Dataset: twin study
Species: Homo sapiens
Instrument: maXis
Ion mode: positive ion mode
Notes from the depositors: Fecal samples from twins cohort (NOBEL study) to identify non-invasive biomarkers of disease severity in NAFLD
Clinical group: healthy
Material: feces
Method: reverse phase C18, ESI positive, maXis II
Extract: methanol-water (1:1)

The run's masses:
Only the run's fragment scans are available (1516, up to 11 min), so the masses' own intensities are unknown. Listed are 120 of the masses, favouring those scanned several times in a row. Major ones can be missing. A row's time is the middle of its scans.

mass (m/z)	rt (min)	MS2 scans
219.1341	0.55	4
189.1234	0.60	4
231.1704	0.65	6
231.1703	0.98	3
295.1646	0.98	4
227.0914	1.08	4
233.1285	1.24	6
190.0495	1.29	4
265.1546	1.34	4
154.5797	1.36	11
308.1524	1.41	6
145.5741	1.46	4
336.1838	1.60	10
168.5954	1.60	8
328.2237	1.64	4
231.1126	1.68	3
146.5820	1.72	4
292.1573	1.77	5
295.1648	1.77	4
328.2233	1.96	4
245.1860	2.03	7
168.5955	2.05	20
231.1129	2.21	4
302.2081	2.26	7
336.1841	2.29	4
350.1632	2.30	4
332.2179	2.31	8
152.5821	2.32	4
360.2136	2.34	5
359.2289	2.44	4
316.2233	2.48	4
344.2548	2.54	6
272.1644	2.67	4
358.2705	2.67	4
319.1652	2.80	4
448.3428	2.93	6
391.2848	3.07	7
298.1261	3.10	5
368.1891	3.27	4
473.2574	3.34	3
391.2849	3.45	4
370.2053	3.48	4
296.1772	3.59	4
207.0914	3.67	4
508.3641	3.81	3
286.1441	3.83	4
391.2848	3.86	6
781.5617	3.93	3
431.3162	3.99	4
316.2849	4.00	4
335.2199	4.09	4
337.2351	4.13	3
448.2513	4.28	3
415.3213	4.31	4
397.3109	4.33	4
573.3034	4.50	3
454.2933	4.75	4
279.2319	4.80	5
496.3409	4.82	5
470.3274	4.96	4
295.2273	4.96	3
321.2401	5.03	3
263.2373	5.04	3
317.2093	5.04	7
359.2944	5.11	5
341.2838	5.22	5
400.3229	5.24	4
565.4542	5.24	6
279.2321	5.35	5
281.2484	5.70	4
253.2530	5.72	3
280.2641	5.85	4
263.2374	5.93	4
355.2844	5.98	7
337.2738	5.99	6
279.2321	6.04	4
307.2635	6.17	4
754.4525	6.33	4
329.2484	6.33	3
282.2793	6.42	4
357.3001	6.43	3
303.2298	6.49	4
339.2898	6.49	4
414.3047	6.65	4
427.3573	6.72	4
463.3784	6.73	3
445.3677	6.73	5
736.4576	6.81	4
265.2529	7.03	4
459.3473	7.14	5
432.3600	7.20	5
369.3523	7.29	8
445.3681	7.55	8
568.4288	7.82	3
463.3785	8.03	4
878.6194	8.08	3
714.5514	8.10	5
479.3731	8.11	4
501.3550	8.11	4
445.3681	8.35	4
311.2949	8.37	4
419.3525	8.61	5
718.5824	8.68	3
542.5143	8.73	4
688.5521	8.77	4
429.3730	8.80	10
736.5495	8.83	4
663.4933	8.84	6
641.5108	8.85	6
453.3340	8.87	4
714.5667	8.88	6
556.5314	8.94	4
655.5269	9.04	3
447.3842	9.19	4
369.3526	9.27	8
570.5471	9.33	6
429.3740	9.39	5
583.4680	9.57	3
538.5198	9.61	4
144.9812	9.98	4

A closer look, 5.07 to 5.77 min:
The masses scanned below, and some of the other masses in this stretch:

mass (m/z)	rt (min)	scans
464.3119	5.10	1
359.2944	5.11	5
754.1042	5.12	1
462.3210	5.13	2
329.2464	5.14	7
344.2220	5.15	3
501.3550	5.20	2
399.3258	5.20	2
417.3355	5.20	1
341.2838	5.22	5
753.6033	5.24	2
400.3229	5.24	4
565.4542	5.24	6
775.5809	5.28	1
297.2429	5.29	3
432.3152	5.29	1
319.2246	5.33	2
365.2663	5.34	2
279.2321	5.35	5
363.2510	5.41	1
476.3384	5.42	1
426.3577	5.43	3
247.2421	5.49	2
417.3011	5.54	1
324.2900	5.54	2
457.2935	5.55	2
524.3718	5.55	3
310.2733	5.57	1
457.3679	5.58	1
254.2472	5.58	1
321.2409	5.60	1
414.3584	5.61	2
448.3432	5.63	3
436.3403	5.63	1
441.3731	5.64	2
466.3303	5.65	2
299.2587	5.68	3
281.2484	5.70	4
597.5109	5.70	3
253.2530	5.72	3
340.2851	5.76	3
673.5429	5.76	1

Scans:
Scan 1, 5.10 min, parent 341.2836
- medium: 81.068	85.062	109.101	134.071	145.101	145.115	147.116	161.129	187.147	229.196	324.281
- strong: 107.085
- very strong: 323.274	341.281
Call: Low-mass fragments fit 147.116 C11H15+, 145.101 C11H13+, 134.071 C7H8N3+, 109.101 C8H13+, 107.085 C8H11+.

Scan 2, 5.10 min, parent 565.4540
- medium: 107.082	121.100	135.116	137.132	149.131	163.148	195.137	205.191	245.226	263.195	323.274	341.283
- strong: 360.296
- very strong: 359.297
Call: Low-mass fragments fit 163.148 C12H19+, 137.132 C10H17+, 135.116 C10H15+, 121.100 C9H13+, 107.082 C3H11N2O2+.

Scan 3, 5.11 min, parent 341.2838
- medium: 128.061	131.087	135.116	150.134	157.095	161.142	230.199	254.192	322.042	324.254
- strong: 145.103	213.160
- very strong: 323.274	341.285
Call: Low-mass fragments fit 135.116 C10H15+.

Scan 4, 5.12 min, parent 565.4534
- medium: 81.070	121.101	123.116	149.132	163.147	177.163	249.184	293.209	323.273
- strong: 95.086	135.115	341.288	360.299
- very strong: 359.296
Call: Low-mass fragments fit 163.147 C12H19+, 149.132 C11H17+, 123.116 C9H15+, 121.101 C9H13+, 81.070 C6H9+.

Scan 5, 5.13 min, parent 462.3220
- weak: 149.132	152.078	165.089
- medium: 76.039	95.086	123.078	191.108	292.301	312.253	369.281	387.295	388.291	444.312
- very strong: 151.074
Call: Composition C27H44NO5+; not identified further. A better scan would help confirm this. Much of the strong signal is not assigned to this ion.

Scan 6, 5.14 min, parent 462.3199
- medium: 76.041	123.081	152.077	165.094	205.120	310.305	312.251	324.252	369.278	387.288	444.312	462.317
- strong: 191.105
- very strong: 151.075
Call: Best ion formula, uncertain: C27H44NO5+. A better scan would help confirm this.
Peaks: 462.317 C27H44NO5+ precursor; 387.288 C25H39O3+; 369.278 C25H37O2+; 324.252 C19H34NO3+; 312.251 C18H34NO3+; 151.075 C9H11O2+

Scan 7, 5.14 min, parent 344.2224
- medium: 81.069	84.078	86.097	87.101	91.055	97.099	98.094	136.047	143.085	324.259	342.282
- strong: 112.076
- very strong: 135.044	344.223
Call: Low-mass fragments fit 143.085 C11H11+, 112.076 C6H10NO+, 81.069 C6H9+. Ranked ion formulas (unconfirmed): C21H30NO3+, score 0.29. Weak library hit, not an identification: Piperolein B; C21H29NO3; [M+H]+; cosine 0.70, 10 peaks.

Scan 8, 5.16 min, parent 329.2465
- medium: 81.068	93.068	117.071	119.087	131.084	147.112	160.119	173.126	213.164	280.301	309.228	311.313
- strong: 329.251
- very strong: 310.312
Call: Best ion formula, uncertain: C22H33O2+. A better scan would help confirm this. Much of the strong signal is not assigned to this ion.

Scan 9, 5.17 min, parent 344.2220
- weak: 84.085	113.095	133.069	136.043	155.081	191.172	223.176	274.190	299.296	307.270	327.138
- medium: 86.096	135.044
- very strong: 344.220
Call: [M+H]+ of C21H29NO3; a weak lead is Piperolein B, O=C(CCCCCCC=Cc1ccc2c(c1)OCO2)N1CCCCC1 or something close to it.

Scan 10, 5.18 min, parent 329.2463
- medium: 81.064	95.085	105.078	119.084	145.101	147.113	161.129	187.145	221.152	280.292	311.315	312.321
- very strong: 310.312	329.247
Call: Best ion formula, uncertain: C22H33O2+. A better scan would help confirm this.

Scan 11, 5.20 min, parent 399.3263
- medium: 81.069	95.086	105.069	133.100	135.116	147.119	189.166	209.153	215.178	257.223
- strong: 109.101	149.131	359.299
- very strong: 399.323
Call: Composition C27H43O2+; not identified further.

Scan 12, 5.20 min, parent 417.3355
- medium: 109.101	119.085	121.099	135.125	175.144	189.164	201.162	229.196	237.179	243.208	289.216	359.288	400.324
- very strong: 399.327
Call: C27H45O3+; most likely C27H44O3 as [M+H]+. No structure assigned.

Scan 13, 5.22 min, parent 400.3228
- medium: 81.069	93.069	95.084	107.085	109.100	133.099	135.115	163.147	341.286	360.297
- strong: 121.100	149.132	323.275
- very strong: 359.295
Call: Best ion formula, uncertain: C26H42NO2+. A better scan would help confirm this.

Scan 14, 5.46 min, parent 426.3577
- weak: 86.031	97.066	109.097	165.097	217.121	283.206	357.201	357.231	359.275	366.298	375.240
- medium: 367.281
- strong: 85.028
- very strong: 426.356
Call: Composition C25H48NO4+; not identified further. Class: Fatty Acyls.
Peaks: 426.356 C25H48NO4+ precursor; 366.298 C22H40NO3+; 217.121 C14H17O2+; 85.028 C4H5O2+

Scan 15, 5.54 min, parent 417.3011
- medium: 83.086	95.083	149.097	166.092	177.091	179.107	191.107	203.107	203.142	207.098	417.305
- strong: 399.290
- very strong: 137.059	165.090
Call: Composition C26H41O4+; not identified further. A better scan would help confirm this.
Peaks: 203.142 C14H19O+; 179.107 C11H15O2+; 177.091 C11H13O2+; 165.090 C10H13O2+; 137.059 C8H9O2+; 83.086 C6H11+

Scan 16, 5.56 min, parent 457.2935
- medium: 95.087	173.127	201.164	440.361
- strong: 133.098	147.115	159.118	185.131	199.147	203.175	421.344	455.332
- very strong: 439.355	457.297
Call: Unknown.

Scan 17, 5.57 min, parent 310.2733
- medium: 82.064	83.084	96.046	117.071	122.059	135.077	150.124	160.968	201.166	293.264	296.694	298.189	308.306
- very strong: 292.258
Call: Low-mass fragments fit 82.064 C5H8N+.

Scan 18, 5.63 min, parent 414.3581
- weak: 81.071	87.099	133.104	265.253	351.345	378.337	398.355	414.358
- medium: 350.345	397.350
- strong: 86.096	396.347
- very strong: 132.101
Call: Composition C24H48NO4+; not identified further.
Peaks: 414.358 C24H48NO4+ precursor; 396.347 C24H46NO3+; 132.101 C6H14NO2+; 86.096 C5H12N+

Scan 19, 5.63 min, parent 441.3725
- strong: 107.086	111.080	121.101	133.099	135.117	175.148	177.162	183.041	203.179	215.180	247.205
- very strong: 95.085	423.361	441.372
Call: Composition C30H49O2+; not identified further. Class: Prenol lipids.
Peaks: 441.372 C30H49O2+ precursor; 423.361 C30H47O+; 247.205 C17H27O+; 203.179 C15H23+; 177.162 C13H21+; 175.148 C13H19+; 135.117 C10H15+; 121.101 C9H13+; 111.080 C7H11O+; 107.086 C8H11+; 95.085 C7H11+

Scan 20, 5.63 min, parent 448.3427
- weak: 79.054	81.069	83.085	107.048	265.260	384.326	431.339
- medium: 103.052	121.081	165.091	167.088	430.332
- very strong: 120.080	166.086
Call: Composition C27H46NO4+; not identified further. Class: Carboxylic acids and derivatives.
Peaks: 430.332 C27H44NO3+; 384.326 C26H42NO+; 166.086 C9H12NO2+; 165.091 C10H13O2+; 120.080 C8H10N+; 81.069 C6H9+

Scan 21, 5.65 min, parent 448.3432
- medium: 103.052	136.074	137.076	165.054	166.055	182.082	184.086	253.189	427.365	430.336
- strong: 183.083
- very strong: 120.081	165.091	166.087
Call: Composition C27H46NO4+; not identified further.

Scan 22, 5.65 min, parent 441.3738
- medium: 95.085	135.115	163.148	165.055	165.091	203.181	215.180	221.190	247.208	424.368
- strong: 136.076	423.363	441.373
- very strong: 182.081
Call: Composition C30H49O2+; not identified further. A better scan would help confirm this.

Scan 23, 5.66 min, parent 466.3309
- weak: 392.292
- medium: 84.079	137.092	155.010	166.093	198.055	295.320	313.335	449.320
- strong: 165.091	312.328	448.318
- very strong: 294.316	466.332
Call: Mass differences fit H2O to 448.318. Low-mass fragments fit 165.091 C10H13O2+.

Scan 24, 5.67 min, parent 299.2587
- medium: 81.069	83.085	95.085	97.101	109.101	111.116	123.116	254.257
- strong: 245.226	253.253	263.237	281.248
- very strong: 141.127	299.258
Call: C18H35O3+; most likely C18H34O3 as [M+H]+. No structure assigned.
Possible structures for C18H34O3 [M+H]+ (probability): 0.26 10-Oxooctadecanoic acid, CCCCCCCCC(=O)CCCCCCCCC(=O)O; 0.05 FA 18:1+1O, CCCCCCCCC1OC1CCCCCCCC(=O)O; 0.69 other
Peaks: 299.258 C18H35O3+ precursor; 245.226 C18H29+; 141.127 C9H17O+; 123.116 C9H15+; 111.116 C8H15+; 109.101 C8H13+; 97.101 C7H13+; 95.085 C7H11+; 83.085 C6H11+; 81.069 C6H9+

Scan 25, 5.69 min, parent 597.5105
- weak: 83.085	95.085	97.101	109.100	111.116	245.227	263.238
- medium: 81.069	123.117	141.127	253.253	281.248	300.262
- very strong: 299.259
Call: Comes out with scan 24, and together they fit one molecule, C18H34O3, as [M+H]+ there and [2M+H]+ here. The ion is then C36H69O6+.

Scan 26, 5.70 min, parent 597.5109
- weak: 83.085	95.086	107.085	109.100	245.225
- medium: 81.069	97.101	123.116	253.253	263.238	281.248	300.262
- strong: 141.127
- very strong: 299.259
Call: Elutes with scan 24, and the two masses fit one molecule, C18H34O3, as [M+H]+ there and [2M+H]+ here. The ion is then C36H69O6+.

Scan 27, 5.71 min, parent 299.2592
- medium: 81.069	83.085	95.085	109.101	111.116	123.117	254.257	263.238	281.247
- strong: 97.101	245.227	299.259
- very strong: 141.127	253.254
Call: Mass differences fit H2O to 281.247, 2 H2O to 263.238, CH2O2 to 253.254, 3 H2O to 245.227. Low-mass fragments fit 141.127 C9H17O+, 123.117 C9H15+, 111.116 C8H15+, 109.101 C8H13+, 97.101 C7H13+, 95.085 C7H11+, 83.085 C6H11+, 81.069 C6H9+.

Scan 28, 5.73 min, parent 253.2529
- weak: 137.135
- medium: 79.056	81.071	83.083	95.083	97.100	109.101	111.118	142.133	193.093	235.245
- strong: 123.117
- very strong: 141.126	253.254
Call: Low-mass fragments fit 109.101 C8H13+.

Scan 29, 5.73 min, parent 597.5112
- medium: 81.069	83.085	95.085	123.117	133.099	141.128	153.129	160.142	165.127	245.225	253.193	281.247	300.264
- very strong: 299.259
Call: Appears at about the same time as scan 24, and together they fit one molecule, C18H34O3, as [M+H]+ there and [2M+H]+ here. So this ion is probably C36H69O6+.

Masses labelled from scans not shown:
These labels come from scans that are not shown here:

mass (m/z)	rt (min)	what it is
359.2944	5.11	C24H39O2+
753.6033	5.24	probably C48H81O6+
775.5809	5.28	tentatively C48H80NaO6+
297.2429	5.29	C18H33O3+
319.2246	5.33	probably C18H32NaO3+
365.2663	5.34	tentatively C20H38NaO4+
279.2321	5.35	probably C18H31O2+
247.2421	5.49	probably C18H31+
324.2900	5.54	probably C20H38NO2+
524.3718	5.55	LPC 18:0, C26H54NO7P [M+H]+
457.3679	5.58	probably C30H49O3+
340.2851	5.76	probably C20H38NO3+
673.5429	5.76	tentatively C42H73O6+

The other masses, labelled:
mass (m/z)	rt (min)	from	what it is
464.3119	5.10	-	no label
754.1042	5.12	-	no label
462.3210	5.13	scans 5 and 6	probably C27H44NO5+ (the spectrum may be mixed)
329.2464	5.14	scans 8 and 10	tentatively C22H33O2+ (the spectrum may be mixed)
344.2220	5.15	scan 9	tentatively Piperolein B or an isomer, C21H29NO3 [M+H]+
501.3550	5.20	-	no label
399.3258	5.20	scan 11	probably C27H43O2+
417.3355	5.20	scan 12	probably C27H44O3 [M+H]+
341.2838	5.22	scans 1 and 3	no label
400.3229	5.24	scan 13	tentatively C26H42NO2+
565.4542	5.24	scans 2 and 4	no label
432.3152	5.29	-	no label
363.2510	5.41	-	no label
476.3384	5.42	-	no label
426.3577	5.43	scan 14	C25H48NO4+
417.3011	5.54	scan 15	probably C26H41O4+
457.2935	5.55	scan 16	no label
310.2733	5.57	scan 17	no label
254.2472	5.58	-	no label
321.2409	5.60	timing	probably [M+Na]+ of the molecule that gives 299.2587 (C18H34O3)
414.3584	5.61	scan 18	C24H48NO4+
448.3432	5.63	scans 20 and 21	C27H46NO4+
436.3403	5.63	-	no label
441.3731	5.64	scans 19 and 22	C30H49O2+
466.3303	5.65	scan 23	no label
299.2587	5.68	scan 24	probably C18H34O3 [M+H]+
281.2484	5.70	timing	probably [M+H-H2O]+ of the molecule that gives 299.2587 (C18H34O3)
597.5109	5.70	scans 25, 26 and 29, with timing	probably [2M+H]+ of the molecule that gives 299.2587 (C18H34O3)
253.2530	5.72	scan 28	no label

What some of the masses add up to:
- At 5.68 min, 4 masses probably come from one molecule, C18H34O3: 299.2587 [M+H]+, 321.2409 [M+Na]+, 281.2484 [M+H-H2O]+ and 597.5109 [2M+H]+.